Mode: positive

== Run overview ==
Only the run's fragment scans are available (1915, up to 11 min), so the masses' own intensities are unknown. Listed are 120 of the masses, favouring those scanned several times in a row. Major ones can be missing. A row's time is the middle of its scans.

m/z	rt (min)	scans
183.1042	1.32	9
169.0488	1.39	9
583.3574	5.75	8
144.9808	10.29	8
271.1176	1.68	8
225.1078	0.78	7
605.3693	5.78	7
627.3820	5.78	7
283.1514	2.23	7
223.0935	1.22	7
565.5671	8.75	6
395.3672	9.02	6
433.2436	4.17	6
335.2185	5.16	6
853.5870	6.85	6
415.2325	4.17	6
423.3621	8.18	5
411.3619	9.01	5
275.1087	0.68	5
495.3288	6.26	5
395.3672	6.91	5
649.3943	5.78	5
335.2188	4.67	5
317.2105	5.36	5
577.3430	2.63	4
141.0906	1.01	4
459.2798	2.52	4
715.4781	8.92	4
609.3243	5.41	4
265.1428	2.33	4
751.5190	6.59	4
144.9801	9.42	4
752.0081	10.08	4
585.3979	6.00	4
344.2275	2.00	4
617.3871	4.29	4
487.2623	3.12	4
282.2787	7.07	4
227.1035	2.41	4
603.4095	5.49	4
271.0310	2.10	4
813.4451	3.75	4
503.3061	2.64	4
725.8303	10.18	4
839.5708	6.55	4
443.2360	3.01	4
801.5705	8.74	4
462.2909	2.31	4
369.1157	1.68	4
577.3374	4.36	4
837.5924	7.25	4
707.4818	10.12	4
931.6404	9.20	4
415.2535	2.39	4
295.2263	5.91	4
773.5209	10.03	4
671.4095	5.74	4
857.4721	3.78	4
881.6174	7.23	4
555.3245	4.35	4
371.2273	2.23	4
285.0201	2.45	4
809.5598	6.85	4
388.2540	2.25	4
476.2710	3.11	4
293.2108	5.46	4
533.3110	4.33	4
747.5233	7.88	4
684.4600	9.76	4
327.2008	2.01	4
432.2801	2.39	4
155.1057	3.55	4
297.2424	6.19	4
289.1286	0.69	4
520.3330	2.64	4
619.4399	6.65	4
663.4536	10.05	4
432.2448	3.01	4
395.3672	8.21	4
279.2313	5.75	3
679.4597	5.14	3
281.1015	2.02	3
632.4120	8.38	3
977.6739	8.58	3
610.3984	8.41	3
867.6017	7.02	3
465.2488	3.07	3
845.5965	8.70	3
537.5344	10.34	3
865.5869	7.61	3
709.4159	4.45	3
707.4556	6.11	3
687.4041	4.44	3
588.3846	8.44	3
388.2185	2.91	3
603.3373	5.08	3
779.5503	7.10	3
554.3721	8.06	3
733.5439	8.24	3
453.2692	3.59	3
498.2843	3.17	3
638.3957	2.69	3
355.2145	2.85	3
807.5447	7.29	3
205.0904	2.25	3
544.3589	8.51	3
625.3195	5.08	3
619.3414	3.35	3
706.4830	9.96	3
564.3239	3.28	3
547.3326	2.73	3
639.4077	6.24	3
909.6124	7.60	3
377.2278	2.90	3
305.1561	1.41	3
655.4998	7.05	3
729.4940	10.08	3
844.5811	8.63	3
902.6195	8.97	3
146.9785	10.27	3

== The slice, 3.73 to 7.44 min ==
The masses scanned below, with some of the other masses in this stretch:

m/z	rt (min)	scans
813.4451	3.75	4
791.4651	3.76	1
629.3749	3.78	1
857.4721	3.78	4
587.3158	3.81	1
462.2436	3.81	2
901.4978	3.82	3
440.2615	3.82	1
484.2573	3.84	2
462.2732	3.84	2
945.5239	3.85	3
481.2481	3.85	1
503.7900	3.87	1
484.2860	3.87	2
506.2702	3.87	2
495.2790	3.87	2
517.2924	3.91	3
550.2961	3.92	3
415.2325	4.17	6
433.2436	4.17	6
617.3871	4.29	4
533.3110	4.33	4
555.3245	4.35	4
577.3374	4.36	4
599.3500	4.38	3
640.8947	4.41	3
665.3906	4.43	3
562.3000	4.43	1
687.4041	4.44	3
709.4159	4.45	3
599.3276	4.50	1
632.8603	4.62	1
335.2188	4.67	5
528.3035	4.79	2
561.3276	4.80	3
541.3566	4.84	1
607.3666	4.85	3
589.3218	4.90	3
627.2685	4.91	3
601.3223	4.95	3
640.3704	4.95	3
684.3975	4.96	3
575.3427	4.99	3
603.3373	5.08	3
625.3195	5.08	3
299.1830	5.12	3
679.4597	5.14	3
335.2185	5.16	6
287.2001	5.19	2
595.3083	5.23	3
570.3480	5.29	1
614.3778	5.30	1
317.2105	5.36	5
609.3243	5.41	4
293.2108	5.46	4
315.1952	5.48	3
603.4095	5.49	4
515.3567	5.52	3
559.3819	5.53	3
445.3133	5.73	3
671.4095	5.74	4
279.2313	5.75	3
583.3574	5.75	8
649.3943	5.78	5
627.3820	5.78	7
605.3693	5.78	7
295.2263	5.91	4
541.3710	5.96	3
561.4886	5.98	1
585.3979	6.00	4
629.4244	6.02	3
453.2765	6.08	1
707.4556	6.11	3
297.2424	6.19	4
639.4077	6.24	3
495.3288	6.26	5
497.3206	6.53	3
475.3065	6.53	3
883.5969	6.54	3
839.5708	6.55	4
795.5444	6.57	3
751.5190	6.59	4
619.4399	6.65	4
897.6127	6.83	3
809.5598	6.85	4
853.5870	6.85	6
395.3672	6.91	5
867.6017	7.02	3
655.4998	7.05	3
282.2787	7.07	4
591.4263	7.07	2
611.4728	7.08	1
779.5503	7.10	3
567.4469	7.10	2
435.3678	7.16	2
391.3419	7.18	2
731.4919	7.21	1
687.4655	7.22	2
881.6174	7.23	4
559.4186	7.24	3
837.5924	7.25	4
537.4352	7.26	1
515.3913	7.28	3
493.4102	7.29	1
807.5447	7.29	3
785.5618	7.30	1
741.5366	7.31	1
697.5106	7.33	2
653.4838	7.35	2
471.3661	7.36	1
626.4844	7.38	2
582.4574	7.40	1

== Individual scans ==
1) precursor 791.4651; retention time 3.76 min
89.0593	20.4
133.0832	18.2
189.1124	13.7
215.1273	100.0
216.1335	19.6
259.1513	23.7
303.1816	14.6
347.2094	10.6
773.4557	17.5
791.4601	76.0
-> Low-mass fragments fit 89.0593 C4H9O2+. Often a marker: 89.0593 (polyethylene glycol unit); isomers are possible. No confident formula. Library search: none.

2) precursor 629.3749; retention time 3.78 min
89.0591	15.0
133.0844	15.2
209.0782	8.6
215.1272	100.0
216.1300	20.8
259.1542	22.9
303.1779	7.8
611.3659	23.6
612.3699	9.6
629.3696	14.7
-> Low-mass fragments fit 89.0591 C4H9O2+. No confident formula. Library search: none.

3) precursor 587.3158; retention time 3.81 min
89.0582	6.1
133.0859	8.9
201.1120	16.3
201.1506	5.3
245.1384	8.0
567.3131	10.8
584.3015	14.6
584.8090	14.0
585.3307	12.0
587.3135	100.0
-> Low-mass fragments fit 133.0859 C6H13O3+. Often a marker: 133.0859 (polyethylene glycol unit); isomers are possible. No confident formula. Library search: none.

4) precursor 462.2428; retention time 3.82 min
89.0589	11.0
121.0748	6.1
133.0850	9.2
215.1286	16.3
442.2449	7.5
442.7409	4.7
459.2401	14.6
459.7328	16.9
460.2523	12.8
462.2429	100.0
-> Low-mass fragments fit 121.0748 C7H9N2+, 89.0589 C4H9O2+. Often a marker: 89.0589 (polyethylene glycol unit); isomers are possible. No confident formula. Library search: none.

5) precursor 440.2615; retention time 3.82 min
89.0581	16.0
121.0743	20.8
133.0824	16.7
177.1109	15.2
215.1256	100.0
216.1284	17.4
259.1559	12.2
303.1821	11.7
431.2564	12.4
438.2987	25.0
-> No confident formula. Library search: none.

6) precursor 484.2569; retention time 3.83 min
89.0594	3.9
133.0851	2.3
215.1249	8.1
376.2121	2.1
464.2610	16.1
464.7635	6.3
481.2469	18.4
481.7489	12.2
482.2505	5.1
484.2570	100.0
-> Low-mass fragments fit 133.0851 C6H13O3+, 89.0594 C4H9O2+. Often a marker: 89.0594 (polyethylene glycol unit); isomers are possible. No confident formula. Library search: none.

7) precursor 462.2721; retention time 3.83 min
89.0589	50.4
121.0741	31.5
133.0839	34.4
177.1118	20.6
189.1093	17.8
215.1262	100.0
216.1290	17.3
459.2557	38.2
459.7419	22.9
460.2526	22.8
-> Low-mass fragments fit 89.0589 C4H9O2+. Often a marker: 89.0589 (polyethylene glycol unit); isomers are possible. No confident formula. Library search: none.

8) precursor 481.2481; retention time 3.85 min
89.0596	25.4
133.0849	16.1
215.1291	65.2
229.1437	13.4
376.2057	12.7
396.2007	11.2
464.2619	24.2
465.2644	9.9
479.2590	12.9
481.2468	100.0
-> Low-mass fragments fit 89.0596 C4H9O2+. Often a marker: 89.0596 (polyethylene glycol unit); isomers are possible. No confident formula. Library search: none.

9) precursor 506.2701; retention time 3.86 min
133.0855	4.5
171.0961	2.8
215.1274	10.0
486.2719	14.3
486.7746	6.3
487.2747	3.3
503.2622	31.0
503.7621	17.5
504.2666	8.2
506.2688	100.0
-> Low-mass fragments fit 133.0855 C6H13O3+. No confident formula. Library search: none.

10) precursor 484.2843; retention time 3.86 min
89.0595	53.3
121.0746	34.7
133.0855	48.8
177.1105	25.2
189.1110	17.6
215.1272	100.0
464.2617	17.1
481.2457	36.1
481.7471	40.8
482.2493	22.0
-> Low-mass fragments fit 133.0855 C6H13O3+, 121.0746 C7H9N2+, 89.0595 C4H9O2+. Often a marker: 133.0855 (polyethylene glycol unit), 89.0595 (polyethylene glycol unit); isomers are possible. No confident formula. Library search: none.

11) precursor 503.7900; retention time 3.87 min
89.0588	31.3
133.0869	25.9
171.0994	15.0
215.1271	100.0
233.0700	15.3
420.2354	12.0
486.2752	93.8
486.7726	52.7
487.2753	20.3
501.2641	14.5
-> Low-mass fragments fit 89.0588 C4H9O2+. Often a marker: 89.0588 (polyethylene glycol unit); isomers are possible. No confident formula. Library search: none.

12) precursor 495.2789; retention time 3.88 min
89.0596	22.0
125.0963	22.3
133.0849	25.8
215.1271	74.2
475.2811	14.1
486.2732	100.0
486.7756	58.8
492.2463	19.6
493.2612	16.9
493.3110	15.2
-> Best ion formula, uncertain: C23H43O11+. A better scan would help confirm this.

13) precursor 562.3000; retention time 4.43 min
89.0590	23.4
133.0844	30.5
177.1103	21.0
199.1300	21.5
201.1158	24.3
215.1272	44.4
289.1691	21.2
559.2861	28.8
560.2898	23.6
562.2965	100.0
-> Low-mass fragments fit 89.0590 C4H9O2+. Often a marker: 89.0590 (polyethylene glycol unit); isomers are possible. No confident formula. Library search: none.

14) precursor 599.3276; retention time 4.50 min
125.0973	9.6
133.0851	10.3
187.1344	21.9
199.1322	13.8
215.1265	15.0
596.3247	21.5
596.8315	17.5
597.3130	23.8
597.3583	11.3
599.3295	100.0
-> Low-mass fragments fit 133.0851 C6H13O3+. Often a marker: 133.0851 (polyethylene glycol unit); isomers are possible. No confident formula. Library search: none.

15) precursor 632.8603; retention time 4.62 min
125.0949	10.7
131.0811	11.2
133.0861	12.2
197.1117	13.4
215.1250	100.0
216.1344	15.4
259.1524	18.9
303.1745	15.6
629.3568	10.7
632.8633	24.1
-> Low-mass fragments fit 131.0811 C5H11N2O2+. No confident formula. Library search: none.

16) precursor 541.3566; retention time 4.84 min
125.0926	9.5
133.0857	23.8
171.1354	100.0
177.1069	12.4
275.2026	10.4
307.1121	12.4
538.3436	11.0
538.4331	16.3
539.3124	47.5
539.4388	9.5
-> Best ion formula, uncertain: C26H53O11+. A better scan would help confirm this. Some main peaks are unassigned, so the spectrum may be mixed.

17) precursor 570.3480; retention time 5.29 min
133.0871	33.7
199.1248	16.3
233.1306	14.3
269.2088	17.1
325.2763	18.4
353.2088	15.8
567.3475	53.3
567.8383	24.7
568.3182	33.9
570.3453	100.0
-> No confident formula. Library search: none.

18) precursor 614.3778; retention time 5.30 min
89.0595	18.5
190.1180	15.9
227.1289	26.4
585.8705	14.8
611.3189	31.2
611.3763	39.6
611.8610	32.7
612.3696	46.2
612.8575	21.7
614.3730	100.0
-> Low-mass fragments fit 89.0595 C4H9O2+. Often a marker: 89.0595 (polyethylene glycol unit); isomers are possible. No confident formula. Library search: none.

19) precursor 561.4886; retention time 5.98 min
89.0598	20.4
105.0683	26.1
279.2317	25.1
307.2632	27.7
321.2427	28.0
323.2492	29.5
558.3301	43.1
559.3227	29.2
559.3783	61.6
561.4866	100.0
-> Best ion formula, uncertain: C36H65O4+. A better scan would help confirm this.

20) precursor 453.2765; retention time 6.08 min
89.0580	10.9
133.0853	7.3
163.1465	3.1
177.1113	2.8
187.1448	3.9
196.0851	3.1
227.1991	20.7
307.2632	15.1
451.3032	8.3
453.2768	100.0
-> Low-mass fragments fit 133.0853 C6H13O3+. Often a marker: 133.0853 (polyethylene glycol unit); isomers are possible. No confident formula. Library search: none.

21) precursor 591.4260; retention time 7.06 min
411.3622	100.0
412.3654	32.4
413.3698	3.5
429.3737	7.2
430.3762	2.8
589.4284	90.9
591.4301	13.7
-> Best ion formula, uncertain: C35H59O7+. A better scan would help confirm this.

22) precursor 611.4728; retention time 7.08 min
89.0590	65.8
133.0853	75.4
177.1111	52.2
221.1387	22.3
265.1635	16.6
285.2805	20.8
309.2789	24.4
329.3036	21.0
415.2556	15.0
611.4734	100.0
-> Low-mass fragments fit 133.0853 C6H13O3+, 89.0590 C4H9O2+. Often a marker: 133.0853 (polyethylene glycol unit), 89.0590 (polyethylene glycol unit); isomers are possible. No confident formula. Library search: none.

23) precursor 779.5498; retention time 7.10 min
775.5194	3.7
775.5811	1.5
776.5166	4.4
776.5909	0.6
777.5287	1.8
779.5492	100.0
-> Best ion formula, uncertain: C39H80NaO13+. This ion alone may not settle the call.

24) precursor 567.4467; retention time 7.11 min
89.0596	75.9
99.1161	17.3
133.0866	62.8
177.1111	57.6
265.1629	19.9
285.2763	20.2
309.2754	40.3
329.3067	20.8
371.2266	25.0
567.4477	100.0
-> Low-mass fragments fit 99.1161 C7H15+, 89.0596 C4H9O2+. Often a marker: 89.0596 (polyethylene glycol unit); isomers are possible. No confident formula. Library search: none.

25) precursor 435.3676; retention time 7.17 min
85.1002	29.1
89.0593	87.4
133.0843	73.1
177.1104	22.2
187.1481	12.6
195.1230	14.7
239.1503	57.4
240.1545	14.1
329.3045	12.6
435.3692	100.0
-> Low-mass fragments fit 89.0593 C4H9O2+, 85.1002 C6H13+. Often a marker: 89.0593 (polyethylene glycol unit); isomers are possible. No confident formula. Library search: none.

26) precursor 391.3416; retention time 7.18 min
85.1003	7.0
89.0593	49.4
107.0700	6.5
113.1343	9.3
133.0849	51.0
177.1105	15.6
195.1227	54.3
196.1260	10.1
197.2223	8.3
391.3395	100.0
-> Ion C22H47O5+, likely [M+H]+ of C22H46O5; structure open. A better scan would help confirm this.
Chance of each structure for C22H46O5 [M+H]+: 2-[2-[2-(2-tetradecoxyethoxy)ethoxy]ethoxy]ethanol, CCCCCCCCCCCCCCOCCOCCOCCOCCO, p=27%; 2-[2-[2-(2-tetradecan-6-yloxyethoxy)ethoxy]ethoxy]ethanol, CCCCCCCCC(CCCCC)OCCOCCOCCOCCO, p=5%; 1-[2-[2-[2-(2-hexoxyethoxy)ethoxy]ethoxy]ethoxy]octane, CCCCCCCCOCCOCCOCCOCCOCCCCCC, p=5%; 1-[2-[2-[2-(2-heptoxyethoxy)ethoxy]ethoxy]ethoxy]heptane, CCCCCCCOCCOCCOCCOCCOCCCCCCC, p=4%; 2-[2-[2-(2-tetradecan-4-yloxyethoxy)ethoxy]ethoxy]ethanol, CCCCCCCCCCC(CCC)OCCOCCOCCOCCO, p=3%; none of these, p=56%
Annotated peaks: 85.1003 C6H13+; 107.0700 C4H11O3+; 391.3395 C22H47O5+ precursor

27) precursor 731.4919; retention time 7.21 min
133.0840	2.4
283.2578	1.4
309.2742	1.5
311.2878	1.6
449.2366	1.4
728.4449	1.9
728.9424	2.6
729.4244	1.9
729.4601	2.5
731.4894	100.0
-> No confident formula. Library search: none.

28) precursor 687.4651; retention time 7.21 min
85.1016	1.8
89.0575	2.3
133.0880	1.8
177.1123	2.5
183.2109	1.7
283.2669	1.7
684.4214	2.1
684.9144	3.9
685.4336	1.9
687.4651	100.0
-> No confident formula. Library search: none.

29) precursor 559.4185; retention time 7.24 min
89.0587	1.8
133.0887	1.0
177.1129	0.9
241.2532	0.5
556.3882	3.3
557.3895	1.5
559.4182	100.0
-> Best ion formula, uncertain: C29H60NaO8+. A better scan would help confirm this.

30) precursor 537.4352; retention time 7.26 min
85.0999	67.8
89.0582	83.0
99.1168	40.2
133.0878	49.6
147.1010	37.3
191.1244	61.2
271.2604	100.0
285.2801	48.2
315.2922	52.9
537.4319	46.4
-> Best ion formula, uncertain: C29H61O8+. This ion alone may not settle the call.

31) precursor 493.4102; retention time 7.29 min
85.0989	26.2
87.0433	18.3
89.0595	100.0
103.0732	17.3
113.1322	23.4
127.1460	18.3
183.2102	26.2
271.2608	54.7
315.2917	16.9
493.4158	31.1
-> Best ion formula, uncertain: C27H57O7+.
Chance of each structure for C27H56O7 [M+H]+: CCCCCCCCCCCCOCC(C)OCC(C)OCC(C)OCCOCCOCCO, p=19%; CCCCCCCCCCCCCCCOCCOCCOCCOCCOCCOCCO, p=5%; CCCCCCCCCCCCOCCOCCOCCOCC(O)COC(C)CC(O)CC, p=4%; CCCCCCCCCCCCOCCOCCOCCOCCOCCOCCOC(C)C, p=3%; CCCCCCCCOCCOCCOCCOCCOCCOCCOCCCCCCC, p=3%; none of these, p=66%
Annotated peaks: 87.0433 C4H7O2+; 113.1322 C8H17+; 183.2102 C13H27+; 271.2608 C17H35O2+

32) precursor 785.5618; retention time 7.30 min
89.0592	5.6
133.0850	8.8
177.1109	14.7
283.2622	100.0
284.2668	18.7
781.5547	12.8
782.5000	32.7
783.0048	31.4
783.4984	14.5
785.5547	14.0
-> [M+H]+ of C40H80O14; a weak lead is CCCCCCCCCCCCCCCC(=O)OCCOCCOCCOCCOCCOCCOCCOCCOCCOCCOCCOCCO or something close to it.
Annotated peaks: 89.0592 C4H9O2+; 133.0850 C6H13O3+; 177.1109 C8H17O4+; 283.2622 C18H35O2+; 785.5547 C40H81O14+ precursor

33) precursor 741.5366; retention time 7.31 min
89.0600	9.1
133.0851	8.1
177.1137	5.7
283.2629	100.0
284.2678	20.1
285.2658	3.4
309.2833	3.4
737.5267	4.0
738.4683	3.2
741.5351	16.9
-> [M+H]+ of C38H76O13; a weak lead is CCCCCCCCCCCCCCCC(=O)OCCOCCOCCOCCOCCOCCOCCOCCOCCOCCOCCO or something close to it.
Annotated peaks: 89.0600 C4H9O2+; 133.0851 C6H13O3+; 283.2629 C18H35O2+; 741.5351 C38H77O13+ precursor

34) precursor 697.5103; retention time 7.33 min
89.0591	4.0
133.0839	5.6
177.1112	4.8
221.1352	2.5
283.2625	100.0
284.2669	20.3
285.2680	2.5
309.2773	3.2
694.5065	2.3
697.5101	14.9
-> [M+H]+ of C36H72O12; a weak lead is CCCCCCCCCCCCCCCC(=O)OCCOCCOCCOCCOCCOCCOCCOCCOCCOCCO or something close to it. Likely class: Fatty Acyls.
Annotated peaks: 89.0591 C4H9O2+; 177.1112 C8H17O4+; 283.2625 C18H35O2+; 697.5101 C36H73O12+ precursor

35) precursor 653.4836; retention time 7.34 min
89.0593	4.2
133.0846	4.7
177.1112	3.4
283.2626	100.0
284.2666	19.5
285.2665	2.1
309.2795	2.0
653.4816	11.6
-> [M+H]+ of C34H68O11; a weak lead is CCCCCCCCCCCCCCCC(=O)OCCOCCOCCOCCOCCOCCOCCOCCOCCO or something close to it.
Annotated peaks: 89.0593 C4H9O2+; 133.0846 C6H13O3+; 283.2626 C18H35O2+; 653.4816 C34H69O11+ precursor

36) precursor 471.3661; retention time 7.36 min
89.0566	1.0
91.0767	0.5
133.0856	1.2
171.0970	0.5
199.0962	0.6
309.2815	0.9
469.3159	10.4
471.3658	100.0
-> Best ion formula, uncertain: C27H51O6+. A better scan would help confirm this.

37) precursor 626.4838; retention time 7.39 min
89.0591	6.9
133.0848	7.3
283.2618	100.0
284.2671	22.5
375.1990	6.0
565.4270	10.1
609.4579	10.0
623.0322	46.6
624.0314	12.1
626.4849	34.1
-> [M+NH4]+ of C32H64O10; a weak lead is CCCCCCCCCCCCCCCC(=O)OCCOCCOCCOCCOCCOCCOCCOCCO or something close to it. Likely class: Fatty Acyls.
Annotated peaks: 89.0591 C4H9O2+; 133.0848 C6H13O3+; 283.2618 C18H35O2+; 565.4270 C30H61O9+ (loss of C2H7NO); 626.4849 C32H68NO10+ precursor

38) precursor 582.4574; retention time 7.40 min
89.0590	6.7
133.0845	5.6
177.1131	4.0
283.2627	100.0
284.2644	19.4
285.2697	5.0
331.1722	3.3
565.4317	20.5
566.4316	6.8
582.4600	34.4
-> Best ion formula, uncertain: C30H64NO9+. This ion alone may not settle the call.
Annotated peaks: 89.0590 C4H9O2+; 133.0845 C6H13O3+; 283.2627 C18H35O2+; 582.4600 C30H64NO9+ precursor

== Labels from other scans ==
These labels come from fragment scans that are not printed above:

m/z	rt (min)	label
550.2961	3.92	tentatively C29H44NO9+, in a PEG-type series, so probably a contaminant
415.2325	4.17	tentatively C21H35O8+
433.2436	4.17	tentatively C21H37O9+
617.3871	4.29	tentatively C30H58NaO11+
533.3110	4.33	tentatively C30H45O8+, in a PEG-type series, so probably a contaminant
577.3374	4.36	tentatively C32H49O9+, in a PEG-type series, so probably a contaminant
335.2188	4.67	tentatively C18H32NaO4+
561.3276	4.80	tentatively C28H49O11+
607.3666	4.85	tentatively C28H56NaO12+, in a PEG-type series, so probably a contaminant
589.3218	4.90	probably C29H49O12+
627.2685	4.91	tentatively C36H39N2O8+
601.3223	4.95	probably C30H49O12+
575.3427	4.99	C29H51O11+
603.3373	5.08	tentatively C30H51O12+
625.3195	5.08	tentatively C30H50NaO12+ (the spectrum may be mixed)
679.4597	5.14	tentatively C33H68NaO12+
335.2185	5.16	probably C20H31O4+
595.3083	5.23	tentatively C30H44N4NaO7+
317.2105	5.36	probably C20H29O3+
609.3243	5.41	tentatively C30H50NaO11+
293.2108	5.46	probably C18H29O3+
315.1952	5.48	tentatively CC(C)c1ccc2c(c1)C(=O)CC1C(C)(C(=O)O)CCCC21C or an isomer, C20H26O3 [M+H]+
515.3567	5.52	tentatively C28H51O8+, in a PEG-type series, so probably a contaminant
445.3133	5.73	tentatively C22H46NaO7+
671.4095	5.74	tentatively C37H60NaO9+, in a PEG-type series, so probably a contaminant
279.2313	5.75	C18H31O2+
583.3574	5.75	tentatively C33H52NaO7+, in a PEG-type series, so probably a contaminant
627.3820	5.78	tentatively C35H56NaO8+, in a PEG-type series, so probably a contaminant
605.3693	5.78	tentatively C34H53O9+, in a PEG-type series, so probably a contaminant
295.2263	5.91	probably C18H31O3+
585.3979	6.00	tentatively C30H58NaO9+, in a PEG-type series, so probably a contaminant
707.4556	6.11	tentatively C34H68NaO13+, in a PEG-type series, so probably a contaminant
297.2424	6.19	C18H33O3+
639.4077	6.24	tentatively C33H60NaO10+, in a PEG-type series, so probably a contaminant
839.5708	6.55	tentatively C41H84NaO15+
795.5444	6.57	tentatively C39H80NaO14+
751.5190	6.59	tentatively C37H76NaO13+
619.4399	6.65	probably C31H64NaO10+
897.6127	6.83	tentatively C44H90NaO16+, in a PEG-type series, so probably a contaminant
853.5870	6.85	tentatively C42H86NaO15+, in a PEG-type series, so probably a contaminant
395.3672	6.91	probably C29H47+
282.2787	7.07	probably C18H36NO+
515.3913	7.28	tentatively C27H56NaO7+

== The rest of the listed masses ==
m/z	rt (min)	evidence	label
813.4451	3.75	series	likely a PEG-type polymer or detergent, one of a series with steps of C2H4O
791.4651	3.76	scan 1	unknown
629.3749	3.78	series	likely a PEG-type polymer or detergent, one of a series with steps of C2H4O
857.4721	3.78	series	likely a PEG-type polymer or detergent, one of a series with steps of C2H4O
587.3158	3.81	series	likely a PEG-type polymer or detergent, one of a series with steps of C2H4O
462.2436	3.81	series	likely a PEG-type polymer or detergent, one of a series with steps of C2H4O
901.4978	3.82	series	likely a PEG-type polymer or detergent, one of a series with steps of C2H4O
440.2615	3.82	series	likely a PEG-type polymer or detergent, one of a series with steps of C2H4O
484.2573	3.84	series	likely a PEG-type polymer or detergent, one of a series with steps of C2H4O
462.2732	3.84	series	likely a PEG-type polymer or detergent, one of a series with steps of C2H4O
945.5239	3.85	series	likely a PEG-type polymer or detergent, one of a series with steps of C2H4O
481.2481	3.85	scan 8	unknown
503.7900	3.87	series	likely a PEG-type polymer or detergent, one of a series with steps of C2H4O
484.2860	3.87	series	likely a PEG-type polymer or detergent, one of a series with steps of C2H4O
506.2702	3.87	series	likely a PEG-type polymer or detergent, one of a series with steps of C2H4O
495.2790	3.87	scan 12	tentatively C23H43O11+, in a PEG-type series, so probably a contaminant
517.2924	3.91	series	likely a PEG-type polymer or detergent, one of a series with steps of C2H4O
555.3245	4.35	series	likely a PEG-type polymer or detergent, one of a series with steps of C2H4O
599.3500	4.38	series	likely a PEG-type polymer or detergent, one of a series with steps of C2H4O
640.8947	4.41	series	likely a PEG-type polymer or detergent, one of a series with steps of C2H4O
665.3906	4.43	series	likely a PEG-type polymer or detergent, one of a series with steps of C2H4O
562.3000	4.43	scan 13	unknown
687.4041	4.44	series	likely a PEG-type polymer or detergent, one of a series with steps of C2H4O
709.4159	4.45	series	likely a PEG-type polymer or detergent, one of a series with steps of C2H4O
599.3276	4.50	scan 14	unknown
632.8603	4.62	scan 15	unknown
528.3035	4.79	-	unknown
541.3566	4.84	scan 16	tentatively C26H53O11+ (the spectrum may be mixed)
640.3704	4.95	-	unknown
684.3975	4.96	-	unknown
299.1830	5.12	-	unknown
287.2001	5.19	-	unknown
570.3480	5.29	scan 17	unknown
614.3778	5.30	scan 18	unknown
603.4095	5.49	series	likely a PEG-type polymer or detergent, one of a series with steps of C2H4O
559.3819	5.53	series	likely a PEG-type polymer or detergent, one of a series with steps of C2H4O
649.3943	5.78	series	likely a PEG-type polymer or detergent, one of a series with steps of C2H4O
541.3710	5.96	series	likely a PEG-type polymer or detergent, one of a series with steps of C2H4O
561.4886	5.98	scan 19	tentatively C36H65O4+
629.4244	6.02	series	likely a PEG-type polymer or detergent, one of a series with steps of C2H4O
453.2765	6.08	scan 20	unknown
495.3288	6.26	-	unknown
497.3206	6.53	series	likely a PEG-type polymer or detergent, one of a series with steps of C2H4O
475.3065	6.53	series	likely a PEG-type polymer or detergent, one of a series with steps of C2H4O
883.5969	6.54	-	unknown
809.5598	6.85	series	likely a PEG-type polymer or detergent, one of a series with steps of C2H4O
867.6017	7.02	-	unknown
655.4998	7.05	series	likely a PEG-type polymer or detergent, one of a series with steps of C2H4O
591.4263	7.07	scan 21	tentatively C35H59O7+
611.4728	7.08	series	likely a PEG-type polymer or detergent, one of a series with steps of C2H4O
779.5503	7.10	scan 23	tentatively C39H80NaO13+
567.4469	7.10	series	likely a PEG-type polymer or detergent, one of a series with steps of C2H4O
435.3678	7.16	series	likely a PEG-type polymer or detergent, one of a series with steps of C2H4O
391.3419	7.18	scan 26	probably C22H46O5 [M+H]+, in a PEG-type series, so probably a contaminant
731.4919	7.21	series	likely a PEG-type polymer or detergent, one of a series with steps of C2H4O
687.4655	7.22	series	likely a PEG-type polymer or detergent, one of a series with steps of C2H4O
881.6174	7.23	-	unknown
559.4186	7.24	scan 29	tentatively C29H60NaO8+
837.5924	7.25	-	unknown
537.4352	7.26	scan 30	tentatively C29H61O8+
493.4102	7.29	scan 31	tentatively C27H57O7+
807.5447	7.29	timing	probably [M+Na]+ of the molecule that gives 785.5618 (C40H80O14), usually a lab contaminant
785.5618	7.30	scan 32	tentatively CCCCCCCCCCCCCCCC(=O)OCCOCCOCCOCCOCCOCCOCCOCCOCCOCCOCCOCCO or an isomer, C40H80O14 [M+H]+, usually a lab contaminant
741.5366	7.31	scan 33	tentatively CCCCCCCCCCCCCCCC(=O)OCCOCCOCCOCCOCCOCCOCCOCCOCCOCCOCCO or an isomer, C38H76O13 [M+H]+, usually a lab contaminant
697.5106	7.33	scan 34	tentatively CCCCCCCCCCCCCCCC(=O)OCCOCCOCCOCCOCCOCCOCCOCCOCCOCCO or an isomer, C36H72O12 [M+H]+, usually a lab contaminant
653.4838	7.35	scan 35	tentatively CCCCCCCCCCCCCCCC(=O)OCCOCCOCCOCCOCCOCCOCCOCCOCCO or an isomer, C34H68O11 [M+H]+, usually a lab contaminant
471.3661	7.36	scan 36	tentatively C27H51O6+
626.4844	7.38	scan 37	tentatively CCCCCCCCCCCCCCCC(=O)OCCOCCOCCOCCOCCOCCOCCOCCO or an isomer, C32H64O10 [M+NH4]+, usually a lab contaminant
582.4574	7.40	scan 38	tentatively C30H64NO9+

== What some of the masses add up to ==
- At 7.30 min, 2 masses probably come from one molecule, tentatively CCCCCCCCCCCCCCCC(=O)OCCOCCOCCOCCOCCOCCOCCOCCOCCOCCOCCOCCO or an isomer (C40H80O14), usually a lab contaminant: 785.5618 [M+H]+ and 807.5447 [M+Na]+.